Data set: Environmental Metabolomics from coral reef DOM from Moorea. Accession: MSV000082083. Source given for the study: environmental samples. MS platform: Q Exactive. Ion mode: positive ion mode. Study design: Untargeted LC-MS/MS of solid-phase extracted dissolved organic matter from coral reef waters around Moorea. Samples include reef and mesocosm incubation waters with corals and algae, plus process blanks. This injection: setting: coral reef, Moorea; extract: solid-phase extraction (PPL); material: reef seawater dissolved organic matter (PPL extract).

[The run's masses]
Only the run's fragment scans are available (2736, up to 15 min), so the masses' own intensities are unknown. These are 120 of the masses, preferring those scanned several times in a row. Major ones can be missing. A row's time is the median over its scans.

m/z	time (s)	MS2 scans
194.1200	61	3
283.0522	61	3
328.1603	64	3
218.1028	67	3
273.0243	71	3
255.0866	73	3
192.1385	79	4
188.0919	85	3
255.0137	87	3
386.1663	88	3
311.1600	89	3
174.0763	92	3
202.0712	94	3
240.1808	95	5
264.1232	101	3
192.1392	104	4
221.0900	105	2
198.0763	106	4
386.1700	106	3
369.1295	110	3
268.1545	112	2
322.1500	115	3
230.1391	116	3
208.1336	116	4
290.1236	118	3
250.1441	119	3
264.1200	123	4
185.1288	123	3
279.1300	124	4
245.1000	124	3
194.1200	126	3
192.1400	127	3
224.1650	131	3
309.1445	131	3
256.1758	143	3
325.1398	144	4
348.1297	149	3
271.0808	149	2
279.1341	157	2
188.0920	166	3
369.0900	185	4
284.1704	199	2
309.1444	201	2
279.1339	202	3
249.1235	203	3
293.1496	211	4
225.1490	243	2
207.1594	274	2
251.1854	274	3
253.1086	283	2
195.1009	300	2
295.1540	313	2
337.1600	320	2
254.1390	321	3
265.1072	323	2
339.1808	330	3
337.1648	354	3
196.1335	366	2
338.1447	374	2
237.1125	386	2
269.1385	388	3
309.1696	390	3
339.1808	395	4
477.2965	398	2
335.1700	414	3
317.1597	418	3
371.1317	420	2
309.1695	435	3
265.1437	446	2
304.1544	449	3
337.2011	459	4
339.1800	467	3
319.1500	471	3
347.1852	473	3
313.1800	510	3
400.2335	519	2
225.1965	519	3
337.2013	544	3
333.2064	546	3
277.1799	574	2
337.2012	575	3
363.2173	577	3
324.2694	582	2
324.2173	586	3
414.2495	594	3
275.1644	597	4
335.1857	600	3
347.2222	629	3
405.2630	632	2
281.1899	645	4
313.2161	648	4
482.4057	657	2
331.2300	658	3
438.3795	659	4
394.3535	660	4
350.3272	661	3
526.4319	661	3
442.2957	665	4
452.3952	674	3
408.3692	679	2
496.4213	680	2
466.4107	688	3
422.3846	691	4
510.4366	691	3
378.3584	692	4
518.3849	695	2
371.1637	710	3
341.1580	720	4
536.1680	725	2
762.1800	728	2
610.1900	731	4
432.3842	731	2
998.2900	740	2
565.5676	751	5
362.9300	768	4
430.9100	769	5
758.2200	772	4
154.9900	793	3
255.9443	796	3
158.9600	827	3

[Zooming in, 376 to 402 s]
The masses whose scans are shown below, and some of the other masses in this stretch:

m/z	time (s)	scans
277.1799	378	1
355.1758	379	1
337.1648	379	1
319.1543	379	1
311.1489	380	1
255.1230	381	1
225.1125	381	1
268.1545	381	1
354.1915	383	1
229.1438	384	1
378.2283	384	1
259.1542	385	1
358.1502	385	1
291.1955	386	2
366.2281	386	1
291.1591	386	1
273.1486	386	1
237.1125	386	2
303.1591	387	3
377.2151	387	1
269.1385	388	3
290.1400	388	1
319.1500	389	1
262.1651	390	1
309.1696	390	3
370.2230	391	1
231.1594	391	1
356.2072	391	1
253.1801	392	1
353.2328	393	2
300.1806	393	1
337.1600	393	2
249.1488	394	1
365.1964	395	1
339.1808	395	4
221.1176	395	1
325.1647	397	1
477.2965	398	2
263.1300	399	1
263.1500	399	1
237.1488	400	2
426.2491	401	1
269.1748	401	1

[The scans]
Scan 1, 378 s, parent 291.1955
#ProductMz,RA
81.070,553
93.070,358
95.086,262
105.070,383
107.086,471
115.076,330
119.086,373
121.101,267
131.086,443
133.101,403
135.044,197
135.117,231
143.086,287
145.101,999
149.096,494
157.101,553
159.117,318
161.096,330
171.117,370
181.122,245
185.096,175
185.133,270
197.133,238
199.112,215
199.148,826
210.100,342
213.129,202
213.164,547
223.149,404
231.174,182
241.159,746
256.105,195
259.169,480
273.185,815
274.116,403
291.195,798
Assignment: The ion is C18H27O3+.
Assigned peaks:
  291.195 = C18H27O3+ precursor
  273.185 = C18H25O2+
  259.169 = C17H23O2+
  241.159 = C17H21O+
  231.174 = C16H23O+
  223.149 = C17H19+
  213.164 = C16H21+
  199.148 = C15H19+
  197.133 = C15H17+
  185.133 = C14H17+
  181.122 = C11H17O2+
  171.117 = C13H15+
  161.096 = C11H13O+
  159.117 = C12H15+
  157.101 = C12H13+
  149.096 = C10H13O+
  143.086 = C11H11+
  135.117 = C10H15+
  135.044 = C8H7O2+
  133.101 = C10H13+
  121.101 = C9H13+
  119.086 = C9H11+
  115.076 = C6H11O2+
  107.086 = C8H11+
  105.070 = C8H9+
  95.086 = C7H11+
  93.070 = C7H9+
  81.070 = C6H9+

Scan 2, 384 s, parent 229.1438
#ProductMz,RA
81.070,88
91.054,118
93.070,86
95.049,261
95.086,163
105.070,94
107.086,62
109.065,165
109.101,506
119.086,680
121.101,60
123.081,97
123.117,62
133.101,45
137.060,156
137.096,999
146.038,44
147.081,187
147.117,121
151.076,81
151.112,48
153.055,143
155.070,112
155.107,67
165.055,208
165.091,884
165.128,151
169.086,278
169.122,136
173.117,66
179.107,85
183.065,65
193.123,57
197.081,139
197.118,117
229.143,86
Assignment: C12H21O4+; most likely C12H20O4 as [M+H]+. No structure assigned.
Assigned peaks:
  229.143 = C12H21O4+ precursor
  197.118 = C11H17O3+
  193.123 = C12H17O2+
  179.107 = C11H15O2+
  173.117 = C9H17O3+
  169.122 = C10H17O2+
  169.086 = C9H13O3+
  165.128 = C11H17O+
  165.091 = C10H13O2+
  155.107 = C9H15O2+
  155.070 = C8H11O3+
  151.112 = C10H15O+
  151.076 = C9H11O2+
  147.117 = C11H15+
  147.081 = C10H11O+
  137.096 = C9H13O+
  133.101 = C10H13+
  123.117 = C9H15+
  123.081 = C8H11O+
  121.101 = C9H13+
  119.086 = C9H11+
  109.101 = C8H13+
  109.065 = C7H9O+
  107.086 = C8H11+
  105.070 = C8H9+
  95.086 = C7H11+
  95.049 = C6H7O+
  93.070 = C7H9+
  91.054 = C7H7+
  81.070 = C6H9+

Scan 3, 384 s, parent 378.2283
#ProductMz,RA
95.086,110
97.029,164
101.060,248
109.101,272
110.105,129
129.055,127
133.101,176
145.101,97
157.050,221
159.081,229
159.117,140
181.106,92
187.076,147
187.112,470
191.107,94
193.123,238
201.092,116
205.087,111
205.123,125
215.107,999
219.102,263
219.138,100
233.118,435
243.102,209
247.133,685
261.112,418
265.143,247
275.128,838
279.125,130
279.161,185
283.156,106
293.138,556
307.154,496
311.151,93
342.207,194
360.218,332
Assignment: The ion is C21H32NO5+.
Assigned peaks:
  360.218 = C21H30NO4+
  342.207 = C21H28NO3+
  307.154 = C17H23O5+
  293.138 = C16H21O5+
  275.128 = C16H19O4+
  265.143 = C15H21O4+
  261.112 = C15H17O4+
  247.133 = C15H19O3+
  233.118 = C14H17O3+
  219.138 = C14H19O2+
  219.102 = C13H15O3+
  215.107 = C14H15O2+
  205.123 = C13H17O2+
  205.087 = C12H13O3+
  201.092 = C13H13O2+
  193.123 = C12H17O2+
  191.107 = C12H15O2+
  187.112 = C13H15O+
  187.076 = C12H11O2+
  159.117 = C12H15+
  159.081 = C11H11O+
  157.050 = C7H9O4+
  133.101 = C10H13+
  129.055 = C6H9O3+
  109.101 = C8H13+
  101.060 = C5H9O2+
  97.029 = C5H5O2+
  95.086 = C7H11+

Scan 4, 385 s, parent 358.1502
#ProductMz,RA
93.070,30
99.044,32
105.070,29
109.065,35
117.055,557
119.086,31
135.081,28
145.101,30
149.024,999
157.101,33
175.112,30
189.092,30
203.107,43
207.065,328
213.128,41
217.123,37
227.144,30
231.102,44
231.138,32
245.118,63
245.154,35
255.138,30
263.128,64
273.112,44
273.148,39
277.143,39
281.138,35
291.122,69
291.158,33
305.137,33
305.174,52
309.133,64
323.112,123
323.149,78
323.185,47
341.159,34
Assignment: C16H24NO8+; most likely C16H20O8 as [M+NH4]+. No structure assigned. Likely class: Benzene and substituted derivatives.
Assigned peaks:
  323.112 = C16H19O7+
  263.128 = C15H19O4+
  245.118 = C15H17O3+
  231.102 = C14H15O3+
  213.128 = C15H17O+
  207.065 = C11H11O4+
  203.107 = C13H15O2+
  149.024 = C8H5O3+
  117.055 = C5H9O3+

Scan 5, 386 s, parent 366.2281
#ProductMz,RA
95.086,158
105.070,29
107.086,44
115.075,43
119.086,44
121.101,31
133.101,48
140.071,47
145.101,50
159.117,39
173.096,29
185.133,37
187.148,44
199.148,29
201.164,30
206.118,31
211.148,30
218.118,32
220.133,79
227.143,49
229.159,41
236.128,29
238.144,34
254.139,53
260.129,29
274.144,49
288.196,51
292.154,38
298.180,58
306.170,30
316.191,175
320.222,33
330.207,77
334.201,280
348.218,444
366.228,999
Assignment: The ion is C20H32NO5+.
Assigned peaks:
  366.228 = C20H32NO5+ precursor
  348.218 = C20H30NO4+
  334.201 = C19H28NO4+
  330.207 = C20H28NO3+
  320.222 = C19H30NO3+
  316.191 = C19H26NO3+
  306.170 = C17H24NO4+
  298.180 = C19H24NO2+
  292.154 = C16H22NO4+
  288.196 = C18H26NO2+
  254.139 = C13H20NO4+
  238.144 = C13H20NO3+
  236.128 = C13H18NO3+
  229.159 = C16H21O+
  220.133 = C13H18NO2+
  218.118 = C13H16NO2+
  206.118 = C12H16NO2+
  201.164 = C15H21+
  199.148 = C15H19+
  187.148 = C14H19+
  185.133 = C14H17+
  173.096 = C12H13O+
  159.117 = C12H15+
  140.071 = C7H10NO2+
  133.101 = C10H13+
  121.101 = C9H13+
  119.086 = C9H11+
  115.075 = C6H11O2+
  107.086 = C8H11+
  105.070 = C8H9+
  95.086 = C7H11+

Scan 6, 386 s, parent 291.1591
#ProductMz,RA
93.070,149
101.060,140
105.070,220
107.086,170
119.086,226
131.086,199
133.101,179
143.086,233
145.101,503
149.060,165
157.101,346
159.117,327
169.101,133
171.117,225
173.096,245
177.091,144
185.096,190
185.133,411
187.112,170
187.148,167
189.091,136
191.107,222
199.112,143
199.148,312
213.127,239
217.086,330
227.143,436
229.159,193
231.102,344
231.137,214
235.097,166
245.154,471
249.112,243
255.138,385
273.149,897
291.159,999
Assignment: The ion is C17H23O4+.
Assigned peaks:
  291.159 = C17H23O4+ precursor
  273.149 = C17H21O3+
  255.138 = C17H19O2+
  249.112 = C14H17O4+
  245.154 = C16H21O2+
  235.097 = C13H15O4+
  231.137 = C15H19O2+
  231.102 = C14H15O3+
  229.159 = C16H21O+
  227.143 = C16H19O+
  217.086 = C13H13O3+
  213.127 = C15H17O+
  199.148 = C15H19+
  199.112 = C14H15O+
  191.107 = C12H15O2+
  189.091 = C12H13O2+
  187.148 = C14H19+
  187.112 = C13H15O+
  185.133 = C14H17+
  185.096 = C13H13O+
  177.091 = C11H13O2+
  173.096 = C12H13O+
  171.117 = C13H15+
  169.101 = C13H13+
  159.117 = C12H15+
  157.101 = C12H13+
  149.060 = C9H9O2+
  143.086 = C11H11+
  133.101 = C10H13+
  119.086 = C9H11+
  107.086 = C8H11+
  105.070 = C8H9+
  101.060 = C5H9O2+
  93.070 = C7H9+

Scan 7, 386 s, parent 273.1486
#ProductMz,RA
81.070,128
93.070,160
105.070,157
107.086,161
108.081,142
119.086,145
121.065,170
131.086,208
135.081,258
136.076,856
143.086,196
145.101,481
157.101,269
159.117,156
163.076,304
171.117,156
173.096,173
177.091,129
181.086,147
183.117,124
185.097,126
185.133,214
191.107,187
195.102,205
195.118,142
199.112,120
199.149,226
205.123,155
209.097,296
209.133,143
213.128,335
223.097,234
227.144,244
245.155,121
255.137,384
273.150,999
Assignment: The ion is C17H21O3+.
Assigned peaks:
  273.150 = C17H21O3+ precursor
  255.137 = C17H19O2+
  245.155 = C16H21O2+
  227.144 = C16H19O+
  213.128 = C15H17O+
  209.133 = C16H17+
  209.097 = C15H13O+
  205.123 = C13H17O2+
  199.149 = C15H19+
  199.112 = C14H15O+
  195.118 = C15H15+
  195.102 = C11H15O3+
  191.107 = C12H15O2+
  185.133 = C14H17+
  185.097 = C13H13O+
  183.117 = C14H15+
  181.086 = C10H13O3+
  177.091 = C11H13O2+
  173.096 = C12H13O+
  171.117 = C13H15+
  163.076 = C10H11O2+
  159.117 = C12H15+
  157.101 = C12H13+
  143.086 = C11H11+
  135.081 = C9H11O+
  121.065 = C8H9O+
  119.086 = C9H11+
  107.086 = C8H11+
  105.070 = C8H9+
  93.070 = C7H9+
  81.070 = C6H9+

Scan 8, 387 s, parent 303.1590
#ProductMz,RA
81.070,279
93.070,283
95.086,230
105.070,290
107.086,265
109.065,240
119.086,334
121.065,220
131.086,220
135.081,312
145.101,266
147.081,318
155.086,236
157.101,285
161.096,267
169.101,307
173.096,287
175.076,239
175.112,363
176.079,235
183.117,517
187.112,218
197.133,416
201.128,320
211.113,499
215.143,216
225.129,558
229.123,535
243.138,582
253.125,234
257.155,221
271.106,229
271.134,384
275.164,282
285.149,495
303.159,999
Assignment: The ion is C18H23O4+.
Assigned peaks:
  303.159 = C18H23O4+ precursor
  285.149 = C18H21O3+
  275.164 = C17H23O3+
  271.134 = C17H19O3+
  257.155 = C17H21O2+
  243.138 = C16H19O2+
  229.123 = C15H17O2+
  225.129 = C16H17O+
  215.143 = C15H19O+
  211.113 = C15H15O+
  201.128 = C14H17O+
  197.133 = C15H17+
  187.112 = C13H15O+
  183.117 = C14H15+
  175.112 = C12H15O+
  175.076 = C11H11O2+
  173.096 = C12H13O+
  169.101 = C13H13+
  161.096 = C11H13O+
  157.101 = C12H13+
  155.086 = C12H11+
  147.081 = C10H11O+
  135.081 = C9H11O+
  121.065 = C8H9O+
  119.086 = C9H11+
  109.065 = C7H9O+
  107.086 = C8H11+
  105.070 = C8H9+
  95.086 = C7H11+
  93.070 = C7H9+
  81.070 = C6H9+

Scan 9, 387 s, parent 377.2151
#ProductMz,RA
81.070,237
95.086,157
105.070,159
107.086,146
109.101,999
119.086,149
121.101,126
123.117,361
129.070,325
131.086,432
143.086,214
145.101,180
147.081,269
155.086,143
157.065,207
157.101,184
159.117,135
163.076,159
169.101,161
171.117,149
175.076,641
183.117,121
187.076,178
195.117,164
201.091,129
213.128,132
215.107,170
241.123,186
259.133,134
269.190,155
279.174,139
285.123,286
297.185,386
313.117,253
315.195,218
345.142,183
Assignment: Tentative formulas, best first: C22H33O3S+ 0.56. Assuming C22H33O3S+: assigned product ions: 315.195 C20H27O3+, 297.185 C20H25O2+, 279.174 C20H23O+, 269.190 C19H25O+, 259.133 C16H19O3+, 241.123 C16H17O2+, 215.107 C14H15O2+, 213.128 C15H17O+, 201.091 C13H13O2+, 195.117 C15H15+, 187.076 C12H11O2+, 183.117 C14H15+, 175.076 C11H11O2+, 171.117 C13H15+, 169.101 C13H13+, 163.076 C10H11O2+, 159.117 C12H15+, 157.101 C12H13+, 157.065 C11H9O+, 155.086 C12H11+, 147.081 C10H11O+, 143.086 C11H11+, 129.070 C10H9+, 123.117 C9H15+, 121.101 C9H13+, 119.086 C9H11+, 109.101 C8H13+, 107.086 C8H11+, 105.070 C8H9+, 95.086 C7H11+, 81.070 C6H9+.

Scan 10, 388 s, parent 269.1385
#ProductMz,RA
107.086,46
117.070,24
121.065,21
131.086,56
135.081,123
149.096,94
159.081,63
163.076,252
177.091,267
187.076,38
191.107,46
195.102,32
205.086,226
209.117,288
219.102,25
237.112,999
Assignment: The ion is C14H21O5+.
Assigned peaks:
  237.112 = C13H17O4+
  209.117 = C12H17O3+
  205.086 = C12H13O3+
  191.107 = C12H15O2+
  177.091 = C11H13O2+
  163.076 = C10H11O2+
  159.081 = C11H11O+
  149.096 = C10H13O+
  135.081 = C9H11O+
  107.086 = C8H11+

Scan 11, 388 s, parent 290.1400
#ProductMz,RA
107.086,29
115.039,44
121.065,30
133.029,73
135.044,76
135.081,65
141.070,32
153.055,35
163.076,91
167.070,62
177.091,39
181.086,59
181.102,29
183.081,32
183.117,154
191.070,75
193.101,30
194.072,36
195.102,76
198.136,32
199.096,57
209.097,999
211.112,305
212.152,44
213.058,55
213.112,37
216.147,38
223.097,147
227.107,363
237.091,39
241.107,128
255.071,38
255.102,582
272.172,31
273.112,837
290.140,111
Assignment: C16H20NO4+; most likely C16H16O4 as [M+NH4]+. No structure assigned.
Assigned peaks:
  290.140 = C16H20NO4+ precursor
  273.112 = C16H17O4+
  255.102 = C16H15O3+
  227.107 = C15H15O2+
  223.097 = C12H15O4+
  211.112 = C15H15O+
  209.097 = C15H13O+
  199.096 = C10H15O4+
  195.102 = C11H15O3+
  191.070 = C11H11O3+
  183.117 = C14H15+
  181.086 = C10H13O3+
  167.070 = C9H11O3+
  163.076 = C10H11O2+
  135.081 = C9H11O+
  135.044 = C8H7O2+
  133.029 = C8H5O2+
  115.039 = C5H7O3+

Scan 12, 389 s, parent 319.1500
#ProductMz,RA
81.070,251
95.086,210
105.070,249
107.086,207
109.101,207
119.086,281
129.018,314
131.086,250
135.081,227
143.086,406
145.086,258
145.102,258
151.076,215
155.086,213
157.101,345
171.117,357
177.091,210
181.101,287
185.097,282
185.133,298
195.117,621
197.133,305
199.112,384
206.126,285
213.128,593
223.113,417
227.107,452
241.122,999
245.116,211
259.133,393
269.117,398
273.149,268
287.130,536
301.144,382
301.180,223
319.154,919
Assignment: Likely calcium adduct ion: CaC13H29NO3S+.

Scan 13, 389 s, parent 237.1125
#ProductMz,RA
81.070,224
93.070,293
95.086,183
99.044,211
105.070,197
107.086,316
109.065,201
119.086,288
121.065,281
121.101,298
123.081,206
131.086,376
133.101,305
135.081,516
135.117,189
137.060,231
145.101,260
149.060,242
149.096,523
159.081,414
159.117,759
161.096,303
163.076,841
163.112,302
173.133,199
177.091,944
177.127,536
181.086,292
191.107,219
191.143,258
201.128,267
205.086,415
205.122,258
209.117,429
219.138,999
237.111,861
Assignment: The ion is C13H17O4+.
Assigned peaks:
  237.111 = C13H17O4+ precursor
  209.117 = C12H17O3+
  205.086 = C12H13O3+
  191.107 = C12H15O2+
  181.086 = C10H13O3+
  177.091 = C11H13O2+
  163.112 = C11H15O+
  163.076 = C10H11O2+
  161.096 = C11H13O+
  159.117 = C12H15+
  159.081 = C11H11O+
  149.096 = C10H13O+
  149.060 = C9H9O2+
  137.060 = C8H9O2+
  135.117 = C10H15+
  135.081 = C9H11O+
  133.101 = C10H13+
  123.081 = C8H11O+
  121.101 = C9H13+
  121.065 = C8H9O+
  119.086 = C9H11+
  109.065 = C7H9O+
  107.086 = C8H11+
  105.070 = C8H9+
  99.044 = C5H7O2+
  95.086 = C7H11+
  93.070 = C7H9+
  81.070 = C6H9+

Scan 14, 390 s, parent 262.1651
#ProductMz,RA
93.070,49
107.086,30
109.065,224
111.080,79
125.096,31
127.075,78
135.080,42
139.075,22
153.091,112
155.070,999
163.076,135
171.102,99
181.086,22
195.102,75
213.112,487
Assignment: C12H24NO5+; most likely C12H20O5 as [M+NH4]+. No structure assigned. Much of the strong signal is not assigned to this ion.

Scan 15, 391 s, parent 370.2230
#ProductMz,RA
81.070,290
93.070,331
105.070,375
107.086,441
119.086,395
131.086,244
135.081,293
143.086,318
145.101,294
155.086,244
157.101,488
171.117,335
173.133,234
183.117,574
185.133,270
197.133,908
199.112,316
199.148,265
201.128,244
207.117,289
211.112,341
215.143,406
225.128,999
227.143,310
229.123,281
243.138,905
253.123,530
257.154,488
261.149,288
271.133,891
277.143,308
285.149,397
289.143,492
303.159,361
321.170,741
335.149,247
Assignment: C19H32NO6+; most likely C19H28O6 as [M+NH4]+. No structure assigned.
Assigned peaks:
  321.170 = C18H25O5+
  303.159 = C18H23O4+
  289.143 = C17H21O4+
  285.149 = C18H21O3+
  277.143 = C16H21O4+
  271.133 = C17H19O3+
  261.149 = C16H21O3+
  257.154 = C17H21O2+
  253.123 = C17H17O2+
  243.138 = C16H19O2+
  227.143 = C16H19O+
  225.128 = C16H17O+
  207.117 = C16H15+
  201.128 = C14H17O+
  199.148 = C15H19+
  199.112 = C14H15O+
  197.133 = C15H17+
  185.133 = C14H17+
  183.117 = C14H15+
  173.133 = C13H17+
  171.117 = C13H15+
  157.101 = C12H13+
  155.086 = C12H11+
  143.086 = C11H11+
  135.081 = C9H11O+
  119.086 = C9H11+
  107.086 = C8H11+
  105.070 = C8H9+
  93.070 = C7H9+
  81.070 = C6H9+

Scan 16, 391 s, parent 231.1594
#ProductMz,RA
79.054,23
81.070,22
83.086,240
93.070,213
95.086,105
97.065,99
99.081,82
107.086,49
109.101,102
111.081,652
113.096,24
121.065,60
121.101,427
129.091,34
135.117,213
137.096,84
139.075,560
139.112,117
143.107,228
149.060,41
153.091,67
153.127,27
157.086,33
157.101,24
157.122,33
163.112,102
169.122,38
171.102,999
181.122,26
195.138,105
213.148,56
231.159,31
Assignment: C12H23O4+; most likely C12H22O4 as [M+H]+. No structure assigned.
Assigned peaks:
  231.159 = C12H23O4+ precursor
  213.148 = C12H21O3+
  195.138 = C12H19O2+
  171.102 = C9H15O3+
  163.112 = C11H15O+
  153.091 = C9H13O2+
  143.107 = C8H15O2+
  139.112 = C9H15O+
  137.096 = C9H13O+
  135.117 = C10H15+
  121.101 = C9H13+
  121.065 = C8H9O+
  111.081 = C7H11O+
  109.101 = C8H13+
  107.086 = C8H11+
  99.081 = C6H11O+
  97.065 = C6H9O+
  95.086 = C7H11+
  93.070 = C7H9+
  83.086 = C6H11+

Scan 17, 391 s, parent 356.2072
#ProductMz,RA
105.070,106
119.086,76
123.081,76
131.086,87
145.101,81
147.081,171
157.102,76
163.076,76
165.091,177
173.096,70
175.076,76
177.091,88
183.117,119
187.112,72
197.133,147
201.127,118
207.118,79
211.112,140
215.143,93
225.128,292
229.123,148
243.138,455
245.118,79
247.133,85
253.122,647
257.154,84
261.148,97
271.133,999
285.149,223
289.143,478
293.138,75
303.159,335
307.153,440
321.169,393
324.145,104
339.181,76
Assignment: The ion is C18H30NO6+.
Assigned peaks:
  339.181 = C18H27O6+
  321.169 = C18H25O5+
  307.153 = C17H23O5+
  303.159 = C18H23O4+
  293.138 = C16H21O5+
  289.143 = C17H21O4+
  285.149 = C18H21O3+
  271.133 = C17H19O3+
  261.148 = C16H21O3+
  257.154 = C17H21O2+
  253.122 = C17H17O2+
  247.133 = C15H19O3+
  245.118 = C15H17O3+
  243.138 = C16H19O2+
  229.123 = C15H17O2+
  225.128 = C16H17O+
  215.143 = C15H19O+
  211.112 = C15H15O+
  207.118 = C16H15+
  197.133 = C15H17+
  187.112 = C13H15O+
  183.117 = C14H15+
  177.091 = C11H13O2+
  175.076 = C11H11O2+
  173.096 = C12H13O+
  165.091 = C10H13O2+
  163.076 = C10H11O2+
  157.102 = C12H13+
  147.081 = C10H11O+
  123.081 = C8H11O+
  119.086 = C9H11+
  105.070 = C8H9+

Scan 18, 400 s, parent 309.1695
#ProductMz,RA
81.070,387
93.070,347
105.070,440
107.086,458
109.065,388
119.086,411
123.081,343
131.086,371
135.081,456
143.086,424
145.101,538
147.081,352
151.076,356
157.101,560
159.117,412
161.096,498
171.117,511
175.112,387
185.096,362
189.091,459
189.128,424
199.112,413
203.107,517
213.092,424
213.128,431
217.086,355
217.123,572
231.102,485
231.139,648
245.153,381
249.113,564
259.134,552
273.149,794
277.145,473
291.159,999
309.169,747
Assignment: The ion is C17H25O5+.
Assigned peaks:
  309.169 = C17H25O5+ precursor
  291.159 = C17H23O4+
  273.149 = C17H21O3+
  259.134 = C16H19O3+
  249.113 = C14H17O4+
  245.153 = C16H21O2+
  231.139 = C15H19O2+
  231.102 = C14H15O3+
  217.123 = C14H17O2+
  213.128 = C15H17O+
  213.092 = C14H13O2+
  203.107 = C13H15O2+
  199.112 = C14H15O+
  189.128 = C13H17O+
  189.091 = C12H13O2+
  175.112 = C12H15O+
  171.117 = C13H15+
  161.096 = C11H13O+
  159.117 = C12H15+
  157.101 = C12H13+
  151.076 = C9H11O2+
  147.081 = C10H11O+
  143.086 = C11H11+
  135.081 = C9H11O+
  123.081 = C8H11O+
  119.086 = C9H11+
  109.065 = C7H9O+
  107.086 = C8H11+
  105.070 = C8H9+
  93.070 = C7H9+
  81.070 = C6H9+

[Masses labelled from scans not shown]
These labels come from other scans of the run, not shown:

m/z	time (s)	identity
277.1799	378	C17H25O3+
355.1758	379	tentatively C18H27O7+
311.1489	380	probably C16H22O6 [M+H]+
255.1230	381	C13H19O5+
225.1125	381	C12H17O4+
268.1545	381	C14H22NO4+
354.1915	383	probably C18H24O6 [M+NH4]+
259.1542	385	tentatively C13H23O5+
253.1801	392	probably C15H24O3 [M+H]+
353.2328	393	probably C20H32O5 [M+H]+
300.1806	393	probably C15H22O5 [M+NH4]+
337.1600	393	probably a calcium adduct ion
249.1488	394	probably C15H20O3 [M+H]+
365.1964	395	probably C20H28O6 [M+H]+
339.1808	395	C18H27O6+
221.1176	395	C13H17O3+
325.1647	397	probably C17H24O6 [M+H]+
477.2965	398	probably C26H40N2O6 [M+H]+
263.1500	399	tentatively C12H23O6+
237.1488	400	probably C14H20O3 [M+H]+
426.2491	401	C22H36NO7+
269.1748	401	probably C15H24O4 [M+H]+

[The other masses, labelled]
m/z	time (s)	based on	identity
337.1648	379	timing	probably [M+H]+ of the molecule that gives 354.1915 (C18H24O6)
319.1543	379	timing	probably [M+H-H2O]+ of the molecule that gives 354.1915 (C18H24O6)
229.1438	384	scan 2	probably C12H20O4 [M+H]+
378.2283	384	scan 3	C21H32NO5+
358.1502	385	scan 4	probably C16H20O8 [M+NH4]+
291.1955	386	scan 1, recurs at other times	C18H27O3+ (perhaps background, or a peak's tail)
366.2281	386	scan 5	C20H32NO5+
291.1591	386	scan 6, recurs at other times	C17H23O4+ (perhaps background, or a peak's tail)
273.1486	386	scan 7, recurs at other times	C17H21O3+ (perhaps background, or a peak's tail)
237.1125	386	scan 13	C13H17O4+
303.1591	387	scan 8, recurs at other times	C18H23O4+ (perhaps background, or a peak's tail)
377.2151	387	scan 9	unassigned
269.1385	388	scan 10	C14H21O5+
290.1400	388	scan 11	probably C16H16O4 [M+NH4]+
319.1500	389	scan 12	probably a calcium adduct ion
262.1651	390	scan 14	probably C12H20O5 [M+NH4]+ (the spectrum may be mixed)
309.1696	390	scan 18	C17H25O5+
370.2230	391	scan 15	probably C19H28O6 [M+NH4]+
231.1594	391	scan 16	probably C12H22O4 [M+H]+
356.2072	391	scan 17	C18H30NO6+
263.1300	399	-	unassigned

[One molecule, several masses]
- At 383 s, 3 masses probably come from one molecule, C18H24O6: 354.1915 [M+NH4]+, 337.1648 [M+H]+ and 319.1543 [M+H-H2O]+.